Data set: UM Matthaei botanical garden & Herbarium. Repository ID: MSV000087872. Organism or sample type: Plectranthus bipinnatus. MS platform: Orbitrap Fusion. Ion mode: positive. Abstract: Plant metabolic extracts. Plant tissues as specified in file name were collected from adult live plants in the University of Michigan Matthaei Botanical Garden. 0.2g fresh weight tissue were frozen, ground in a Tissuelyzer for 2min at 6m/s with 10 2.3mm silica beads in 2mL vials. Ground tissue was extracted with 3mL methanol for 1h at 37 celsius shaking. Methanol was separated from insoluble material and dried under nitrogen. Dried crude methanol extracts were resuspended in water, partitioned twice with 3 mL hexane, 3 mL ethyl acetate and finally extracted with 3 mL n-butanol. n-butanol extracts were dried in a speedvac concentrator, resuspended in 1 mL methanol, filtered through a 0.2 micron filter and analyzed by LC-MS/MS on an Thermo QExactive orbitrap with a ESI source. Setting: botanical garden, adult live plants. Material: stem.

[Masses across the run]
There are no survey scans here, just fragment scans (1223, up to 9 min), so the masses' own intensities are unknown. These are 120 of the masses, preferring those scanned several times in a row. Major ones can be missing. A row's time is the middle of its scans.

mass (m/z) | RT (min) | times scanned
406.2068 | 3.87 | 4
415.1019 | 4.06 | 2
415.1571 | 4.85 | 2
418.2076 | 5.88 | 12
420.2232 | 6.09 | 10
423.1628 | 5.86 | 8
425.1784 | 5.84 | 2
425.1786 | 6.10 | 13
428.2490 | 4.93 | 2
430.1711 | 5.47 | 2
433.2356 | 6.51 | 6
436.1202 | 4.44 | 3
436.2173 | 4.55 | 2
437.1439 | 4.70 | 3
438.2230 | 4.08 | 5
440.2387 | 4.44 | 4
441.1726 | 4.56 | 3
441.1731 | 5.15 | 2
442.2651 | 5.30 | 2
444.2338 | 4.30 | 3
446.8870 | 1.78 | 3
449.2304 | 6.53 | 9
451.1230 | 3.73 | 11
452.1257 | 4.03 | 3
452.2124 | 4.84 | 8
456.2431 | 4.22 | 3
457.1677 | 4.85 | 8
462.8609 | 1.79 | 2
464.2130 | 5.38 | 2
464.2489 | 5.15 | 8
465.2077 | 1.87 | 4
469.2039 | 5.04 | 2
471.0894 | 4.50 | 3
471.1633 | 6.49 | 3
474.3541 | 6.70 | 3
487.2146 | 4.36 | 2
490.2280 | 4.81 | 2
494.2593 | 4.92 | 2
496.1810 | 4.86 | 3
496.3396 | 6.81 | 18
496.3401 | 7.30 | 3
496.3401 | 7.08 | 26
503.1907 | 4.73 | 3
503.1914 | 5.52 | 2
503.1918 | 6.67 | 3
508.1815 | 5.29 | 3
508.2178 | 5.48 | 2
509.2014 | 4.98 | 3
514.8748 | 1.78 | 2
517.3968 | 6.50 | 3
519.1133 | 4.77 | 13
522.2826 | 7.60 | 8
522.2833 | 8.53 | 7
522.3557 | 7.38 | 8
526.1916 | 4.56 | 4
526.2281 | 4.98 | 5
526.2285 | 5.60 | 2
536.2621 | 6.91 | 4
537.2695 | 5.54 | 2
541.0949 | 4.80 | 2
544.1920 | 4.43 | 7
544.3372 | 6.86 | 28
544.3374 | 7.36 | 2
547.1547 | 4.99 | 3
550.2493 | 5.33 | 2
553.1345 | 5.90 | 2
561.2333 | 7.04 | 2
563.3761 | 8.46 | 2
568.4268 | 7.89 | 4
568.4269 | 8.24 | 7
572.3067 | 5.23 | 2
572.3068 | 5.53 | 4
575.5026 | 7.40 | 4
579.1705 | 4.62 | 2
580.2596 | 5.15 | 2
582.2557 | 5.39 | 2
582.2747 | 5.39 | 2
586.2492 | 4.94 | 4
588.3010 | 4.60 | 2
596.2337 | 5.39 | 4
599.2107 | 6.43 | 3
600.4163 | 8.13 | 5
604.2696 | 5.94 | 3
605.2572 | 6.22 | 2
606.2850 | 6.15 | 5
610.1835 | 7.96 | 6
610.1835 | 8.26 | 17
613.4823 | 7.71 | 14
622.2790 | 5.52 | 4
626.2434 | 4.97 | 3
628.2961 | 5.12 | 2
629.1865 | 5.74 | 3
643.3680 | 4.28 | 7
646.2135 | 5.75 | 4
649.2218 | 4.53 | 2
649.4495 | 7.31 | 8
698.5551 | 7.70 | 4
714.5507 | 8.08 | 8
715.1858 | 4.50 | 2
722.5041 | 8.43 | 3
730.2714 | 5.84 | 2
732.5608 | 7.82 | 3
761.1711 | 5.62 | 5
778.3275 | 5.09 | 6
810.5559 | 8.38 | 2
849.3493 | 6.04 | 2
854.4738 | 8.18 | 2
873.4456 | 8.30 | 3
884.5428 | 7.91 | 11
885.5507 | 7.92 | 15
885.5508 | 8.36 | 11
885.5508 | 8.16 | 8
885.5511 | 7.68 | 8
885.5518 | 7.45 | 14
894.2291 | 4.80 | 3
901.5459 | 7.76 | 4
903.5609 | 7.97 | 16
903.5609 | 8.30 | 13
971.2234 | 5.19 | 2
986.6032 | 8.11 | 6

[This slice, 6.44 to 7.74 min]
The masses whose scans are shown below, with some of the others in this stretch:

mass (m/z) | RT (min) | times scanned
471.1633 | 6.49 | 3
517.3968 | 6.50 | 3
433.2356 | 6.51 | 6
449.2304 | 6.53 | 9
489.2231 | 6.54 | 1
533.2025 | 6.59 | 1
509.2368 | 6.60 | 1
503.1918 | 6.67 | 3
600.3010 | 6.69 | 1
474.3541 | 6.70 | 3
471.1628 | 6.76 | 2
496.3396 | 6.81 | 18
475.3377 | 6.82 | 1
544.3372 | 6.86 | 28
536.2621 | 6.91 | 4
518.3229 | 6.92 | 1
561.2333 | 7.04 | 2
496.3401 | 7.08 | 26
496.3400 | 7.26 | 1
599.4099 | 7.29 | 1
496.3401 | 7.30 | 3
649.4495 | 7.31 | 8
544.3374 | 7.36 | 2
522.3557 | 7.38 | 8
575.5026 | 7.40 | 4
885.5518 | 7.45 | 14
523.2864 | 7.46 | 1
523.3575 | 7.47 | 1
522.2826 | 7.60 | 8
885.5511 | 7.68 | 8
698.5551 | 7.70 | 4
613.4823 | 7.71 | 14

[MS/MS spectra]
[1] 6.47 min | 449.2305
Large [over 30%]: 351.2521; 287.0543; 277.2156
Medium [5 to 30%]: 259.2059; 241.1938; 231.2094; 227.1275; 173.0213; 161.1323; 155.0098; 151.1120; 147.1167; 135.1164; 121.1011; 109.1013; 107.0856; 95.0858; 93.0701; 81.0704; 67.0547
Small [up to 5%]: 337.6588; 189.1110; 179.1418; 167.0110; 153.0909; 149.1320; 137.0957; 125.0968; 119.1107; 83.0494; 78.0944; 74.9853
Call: By mass alone: 161.1323 C12H17+, 151.1120 C10H15O+, 147.1167 C11H15+, 135.1164 C10H15+, 121.1011 C9H13+, 109.1013 C8H13+, 107.0856 C8H11+, 95.0858 C7H11+, 93.0701 C7H9+. No confident formula. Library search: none.

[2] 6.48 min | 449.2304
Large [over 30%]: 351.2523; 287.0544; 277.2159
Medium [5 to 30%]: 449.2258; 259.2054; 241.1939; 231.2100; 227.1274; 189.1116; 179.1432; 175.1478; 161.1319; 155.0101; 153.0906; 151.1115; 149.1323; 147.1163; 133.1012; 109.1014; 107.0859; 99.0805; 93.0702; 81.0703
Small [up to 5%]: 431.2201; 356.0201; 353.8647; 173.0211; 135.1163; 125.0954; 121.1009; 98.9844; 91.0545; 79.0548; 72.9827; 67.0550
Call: Precursor loses H3PO4 to 351.2523. By mass alone: 151.1115 C10H15O+, 149.1323 C11H17+, 147.1163 C11H15+, 133.1012 C10H13+, 109.1014 C8H13+, 107.0859 C8H11+, 99.0805 C6H11O+, 93.0702 C7H9+, 81.0703 C6H9+. No confident formula. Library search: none.

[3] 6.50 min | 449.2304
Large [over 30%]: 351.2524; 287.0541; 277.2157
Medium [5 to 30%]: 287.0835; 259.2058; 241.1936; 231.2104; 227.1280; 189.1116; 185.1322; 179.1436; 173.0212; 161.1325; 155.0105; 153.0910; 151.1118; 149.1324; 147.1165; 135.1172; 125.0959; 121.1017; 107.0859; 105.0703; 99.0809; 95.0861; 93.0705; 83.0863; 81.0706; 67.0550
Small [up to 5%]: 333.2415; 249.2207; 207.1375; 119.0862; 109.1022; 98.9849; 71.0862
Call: Precursor loses H3PO4 to 351.2524. By mass alone: 161.1325 C12H17+, 153.0910 C9H13O2+, 151.1118 C10H15O+, 149.1324 C11H17+, 147.1165 C11H15+, 135.1172 C10H15+, 125.0959 C8H13O+, 107.0859 C8H11+, 105.0703 C8H9+. No confident formula. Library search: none.

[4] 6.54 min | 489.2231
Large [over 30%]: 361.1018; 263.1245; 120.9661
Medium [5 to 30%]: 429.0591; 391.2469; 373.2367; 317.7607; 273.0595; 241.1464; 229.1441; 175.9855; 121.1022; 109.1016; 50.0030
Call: Precursor loses H3PO4 to 391.2469. By mass alone: 109.1016 C8H13+. No confident formula. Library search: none.

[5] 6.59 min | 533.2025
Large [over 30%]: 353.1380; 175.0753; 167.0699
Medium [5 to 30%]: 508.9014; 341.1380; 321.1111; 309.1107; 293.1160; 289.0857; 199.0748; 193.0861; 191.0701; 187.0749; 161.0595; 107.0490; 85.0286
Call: [M+H-H2O]+ of C27H34O12; a weak lead is COc1cc(C2Oc3c(OC)cc(C=CCO)cc3C2COC2OC(CO)C(O)C(O)C2O)cc(OC)c1O or something close to it. Likely class: 2-arylbenzofuran flavonoids.
Annotated peaks:
85.0286 C4H5O2+
107.0490 C7H7O+
161.0595 C10H9O2+
167.0699 C9H11O3+
175.0753 C11H11O2+
187.0749 C12H11O2+
191.0701 C11H11O3+
193.0861 C11H13O3+
199.0748 C13H11O2+
289.0857 C19H13O3+
321.1111 C20H17O4+
341.1380 C20H21O5+
353.1380 C21H21O5+

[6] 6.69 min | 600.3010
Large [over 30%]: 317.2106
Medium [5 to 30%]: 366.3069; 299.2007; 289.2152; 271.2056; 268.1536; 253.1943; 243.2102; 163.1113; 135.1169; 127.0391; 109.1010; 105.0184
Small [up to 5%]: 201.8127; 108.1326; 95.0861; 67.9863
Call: Ion formula probably C29H46NO12+.
Annotated peaks:
95.0861 C7H11+
105.0184 C3H5O4+
109.1010 C8H13+
127.0391 C6H7O3+
135.1169 C10H15+
163.1113 C11H15O+
243.2102 C18H27+
253.1943 C19H25+
268.1536 C14H22NO4+
271.2056 C19H27O+
289.2152 C19H29O2+
299.2007 C20H27O2+
317.2106 C20H29O3+

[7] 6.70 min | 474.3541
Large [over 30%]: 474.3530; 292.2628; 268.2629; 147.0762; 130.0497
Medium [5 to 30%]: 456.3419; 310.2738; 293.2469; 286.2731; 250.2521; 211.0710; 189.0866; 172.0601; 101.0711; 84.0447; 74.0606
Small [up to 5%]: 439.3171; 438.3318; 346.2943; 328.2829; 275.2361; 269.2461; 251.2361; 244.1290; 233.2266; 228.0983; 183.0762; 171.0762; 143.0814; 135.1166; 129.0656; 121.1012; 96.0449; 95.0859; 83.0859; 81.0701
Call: Ion C24H48N3O6+, likely [M+H]+ of C24H47N3O6; structure open. Likely class: Carboxylic acids and derivatives.
Annotated peaks:
74.0606 C3H8NO+
84.0447 C4H6NO+
95.0859 C7H11+
101.0711 C4H9N2O+
121.1012 C9H13+
129.0656 C5H9N2O2+
130.0497 C5H8NO3+
147.0762 C5H11N2O3+
171.0762 C7H11N2O3+
172.0601 C7H10NO4+
183.0762 C8H11N2O3+
189.0866 C7H13N2O4+
211.0710 C9H11N2O4+
250.2521 C17H32N+
251.2361 C17H31O+
268.2629 C17H34NO+
286.2731 C17H36NO2+
292.2628 C19H34NO+
293.2469 C19H33O2+
310.2738 C19H36NO2+
346.2943 C19H40NO4+
438.3318 C24H44N3O4+
439.3171 C24H43N2O5+
456.3419 C24H46N3O5+
474.3530 C24H48N3O6+ precursor

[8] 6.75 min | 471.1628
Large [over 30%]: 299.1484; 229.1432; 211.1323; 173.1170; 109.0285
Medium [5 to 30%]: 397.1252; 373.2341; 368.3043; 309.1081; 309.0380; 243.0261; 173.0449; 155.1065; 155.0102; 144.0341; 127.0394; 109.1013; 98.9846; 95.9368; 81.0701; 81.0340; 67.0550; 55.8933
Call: By mass alone: 173.1170 C9H17O3+, 155.1065 C9H15O2+, 109.1013 C8H13+, 109.0285 C6H5O2+, 81.0701 C6H9+. No confident formula. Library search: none.

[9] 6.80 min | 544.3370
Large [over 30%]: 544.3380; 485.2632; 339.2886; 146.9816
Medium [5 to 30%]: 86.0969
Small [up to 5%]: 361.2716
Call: Ion C26H52NNaO7P+, likely [M+Na]+ of C26H52NO7P; structure open. Likely class: Glycerophospholipids.
Annotated peaks:
86.0969 C5H12N+
146.9816 C2H5NaO4P+
339.2886 C21H39O3+
485.2632 C23H43NaO7P+
544.3380 C26H52NNaO7P+ precursor

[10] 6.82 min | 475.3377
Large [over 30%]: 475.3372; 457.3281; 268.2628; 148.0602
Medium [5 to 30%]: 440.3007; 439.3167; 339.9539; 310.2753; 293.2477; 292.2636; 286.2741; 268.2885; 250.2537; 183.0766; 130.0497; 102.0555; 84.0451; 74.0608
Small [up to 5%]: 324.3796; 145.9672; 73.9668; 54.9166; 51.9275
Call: Formula C24H46N2O7 ([M+H]+), rings plus double bonds: 3. No structure assigned.
Annotated peaks:
74.0608 C3H8NO+
84.0451 C4H6NO+
102.0555 C4H8NO2+
130.0497 C5H8NO3+
148.0602 C5H10NO4+
183.0766 C8H11N2O3+
250.2537 C17H32N+
268.2628 C17H34NO+
286.2741 C17H36NO2+
292.2636 C19H34NO+
293.2477 C19H33O2+
439.3167 C24H43N2O5+
440.3007 C24H42NO6+
457.3281 C24H45N2O6+
475.3372 C24H47N2O7+ precursor

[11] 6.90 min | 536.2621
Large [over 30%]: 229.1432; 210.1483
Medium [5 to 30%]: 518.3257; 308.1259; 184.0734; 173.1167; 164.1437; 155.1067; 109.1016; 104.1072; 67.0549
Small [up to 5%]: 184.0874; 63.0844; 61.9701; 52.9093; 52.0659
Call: By mass alone: 173.1167 C9H17O3+, 164.1437 C11H18N+, 155.1067 C9H15O2+, 109.1016 C8H13+, 104.1072 C5H14NO+. Ranked ion formulas (unconfirmed): C24H43NO10P+, score 0.49; C29H39NNaO7+, score 0.18. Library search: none.

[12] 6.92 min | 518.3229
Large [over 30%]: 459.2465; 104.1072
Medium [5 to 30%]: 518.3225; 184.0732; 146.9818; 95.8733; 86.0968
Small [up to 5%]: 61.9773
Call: Likely the lipid LPC 16:0 (C24H50NO7P, [M+Na]+).
Annotated peaks:
86.0968 C5H12N+
104.1072 C5H14NO+
146.9818 C2H5NaO4P+
459.2465 C21H41NaO7P+
518.3225 C24H50NNaO7P+ precursor

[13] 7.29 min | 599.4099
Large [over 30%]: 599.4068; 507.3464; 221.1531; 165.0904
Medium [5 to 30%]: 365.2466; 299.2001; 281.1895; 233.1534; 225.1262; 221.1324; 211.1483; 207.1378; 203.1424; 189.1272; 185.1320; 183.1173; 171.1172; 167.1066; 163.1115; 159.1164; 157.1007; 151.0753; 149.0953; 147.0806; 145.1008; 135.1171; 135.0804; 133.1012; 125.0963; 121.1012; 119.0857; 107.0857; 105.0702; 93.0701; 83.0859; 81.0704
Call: Ion formula C40H55O4+; adduct and structure open. Likely class: Prenol lipids.
Annotated peaks:
81.0704 C6H9+
83.0859 C6H11+
93.0701 C7H9+
105.0702 C8H9+
107.0857 C8H11+
119.0857 C9H11+
121.1012 C9H13+
125.0963 C8H13O+
133.1012 C10H13+
135.0804 C9H11O+
135.1171 C10H15+
145.1008 C11H13+
147.0806 C10H11O+
149.0953 C10H13O+
151.0753 C9H11O2+
157.1007 C12H13+
159.1164 C12H15+
163.1115 C11H15O+
165.0904 C10H13O2+
167.1066 C10H15O2+
171.1172 C13H15+
183.1173 C14H15+
185.1320 C14H17+
189.1272 C13H17O+
203.1424 C14H19O+
207.1378 C13H19O2+
211.1483 C16H19+
221.1324 C17H17+
221.1531 C14H21O2+
225.1262 C16H17O+
233.1534 C15H21O2+
281.1895 C20H25O+
299.2001 C20H27O2+
365.2466 C25H33O2+
507.3464 C33H47O4+
599.4068 C40H55O4+ precursor

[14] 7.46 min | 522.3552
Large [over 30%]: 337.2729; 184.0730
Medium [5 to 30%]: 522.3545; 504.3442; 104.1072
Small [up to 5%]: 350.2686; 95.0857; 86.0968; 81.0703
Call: [M+H]+ of LPC 18:1, C26H52NO7P (rule-based lipid annotation).
Annotated peaks:
104.1072 C5H14NO+
184.0730 C5H15NO4P+
337.2729 C21H37O3+
504.3442 C26H51NO6P+
522.3545 C26H53NO7P+ precursor

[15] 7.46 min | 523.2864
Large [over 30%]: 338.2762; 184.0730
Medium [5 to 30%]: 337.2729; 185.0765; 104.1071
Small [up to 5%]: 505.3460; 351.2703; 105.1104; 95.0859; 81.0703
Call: Ion formula C24H45NO9P+; adduct and structure open. What was isolated is the M+1 isotope of that ion.

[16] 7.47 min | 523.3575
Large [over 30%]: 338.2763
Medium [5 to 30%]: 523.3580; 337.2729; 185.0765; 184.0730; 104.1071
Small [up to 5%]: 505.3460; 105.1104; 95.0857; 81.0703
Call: Ion formula probably C26H53NO7P+. What was isolated is the M+1 isotope of that ion.

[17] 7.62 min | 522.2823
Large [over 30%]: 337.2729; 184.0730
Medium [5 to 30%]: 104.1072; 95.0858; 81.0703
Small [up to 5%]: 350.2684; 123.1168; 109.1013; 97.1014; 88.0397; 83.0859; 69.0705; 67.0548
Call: Ion C24H45NO9P+, likely [M+H]+ of C24H44NO9P; structure open. Likely class: Glycerophospholipids.
Annotated peaks:
81.0703 C6H9+
95.0858 C7H11+
104.1072 C5H14NO+
184.0730 C5H15NO4P+
337.2729 C21H37O3+

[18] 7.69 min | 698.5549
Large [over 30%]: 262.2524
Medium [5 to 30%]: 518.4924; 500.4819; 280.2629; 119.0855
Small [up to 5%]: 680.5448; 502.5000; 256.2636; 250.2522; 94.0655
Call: Ion C40H76NO8+, likely [M+H]+ of C40H75NO8; structure open. Likely class: Sphingolipids.
Annotated peaks:
119.0855 C9H11+
250.2522 C17H32N+
262.2524 C18H32N+
280.2629 C18H34NO+
500.4819 C34H62NO+
518.4924 C34H64NO2+
680.5448 C40H74NO7+

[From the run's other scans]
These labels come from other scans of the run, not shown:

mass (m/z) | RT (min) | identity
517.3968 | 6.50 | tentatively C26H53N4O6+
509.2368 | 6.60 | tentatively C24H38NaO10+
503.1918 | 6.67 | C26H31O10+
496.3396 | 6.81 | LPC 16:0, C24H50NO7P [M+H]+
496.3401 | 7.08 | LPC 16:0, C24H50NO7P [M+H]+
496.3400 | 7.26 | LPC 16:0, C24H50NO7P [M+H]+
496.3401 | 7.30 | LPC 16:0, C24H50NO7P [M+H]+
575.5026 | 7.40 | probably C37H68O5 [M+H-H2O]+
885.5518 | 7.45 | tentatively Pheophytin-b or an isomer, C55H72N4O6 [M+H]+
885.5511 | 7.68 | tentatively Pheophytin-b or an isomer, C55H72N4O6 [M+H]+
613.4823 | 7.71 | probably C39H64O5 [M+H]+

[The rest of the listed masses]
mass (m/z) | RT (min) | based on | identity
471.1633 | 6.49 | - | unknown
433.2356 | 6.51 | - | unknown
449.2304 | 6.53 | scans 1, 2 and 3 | unknown
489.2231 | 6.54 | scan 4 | unknown
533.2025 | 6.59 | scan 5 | tentatively COc1cc(C2Oc3c(OC)cc(C=CCO)cc3C2COC2OC(CO)C(O)C(O)C2O)cc(OC)c1O or an isomer, C27H34O12 [M+H-H2O]+
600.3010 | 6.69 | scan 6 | tentatively C29H46NO12+
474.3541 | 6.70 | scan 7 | probably C24H47N3O6 [M+H]+
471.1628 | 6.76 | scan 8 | unknown
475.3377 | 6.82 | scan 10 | probably C24H46N2O7 [M+H]+
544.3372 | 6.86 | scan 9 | probably C26H52NO7P [M+Na]+
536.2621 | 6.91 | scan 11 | unknown
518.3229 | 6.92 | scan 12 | likely LPC 16:0, C24H50NO7P [M+Na]+
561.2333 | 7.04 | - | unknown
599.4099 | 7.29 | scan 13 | C40H55O4+
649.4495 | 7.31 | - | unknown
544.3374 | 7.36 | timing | probably [M+Na]+ of the molecule that gives 522.3557 (LPC 18:1)
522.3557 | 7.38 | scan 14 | LPC 18:1, C26H52NO7P [M+H]+
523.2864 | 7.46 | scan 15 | perhaps an isotope peak of C24H45NO9P+
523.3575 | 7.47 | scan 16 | perhaps an isotope peak of C26H53NO7P+
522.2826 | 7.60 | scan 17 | probably C24H44NO9P [M+H]+
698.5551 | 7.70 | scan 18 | probably C40H75NO8 [M+H]+

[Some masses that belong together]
- At 7.38 min, 2 masses probably come from one molecule, LPC 18:1 (C26H52NO7P): 522.3557 [M+H]+ and 544.3374 [M+Na]+.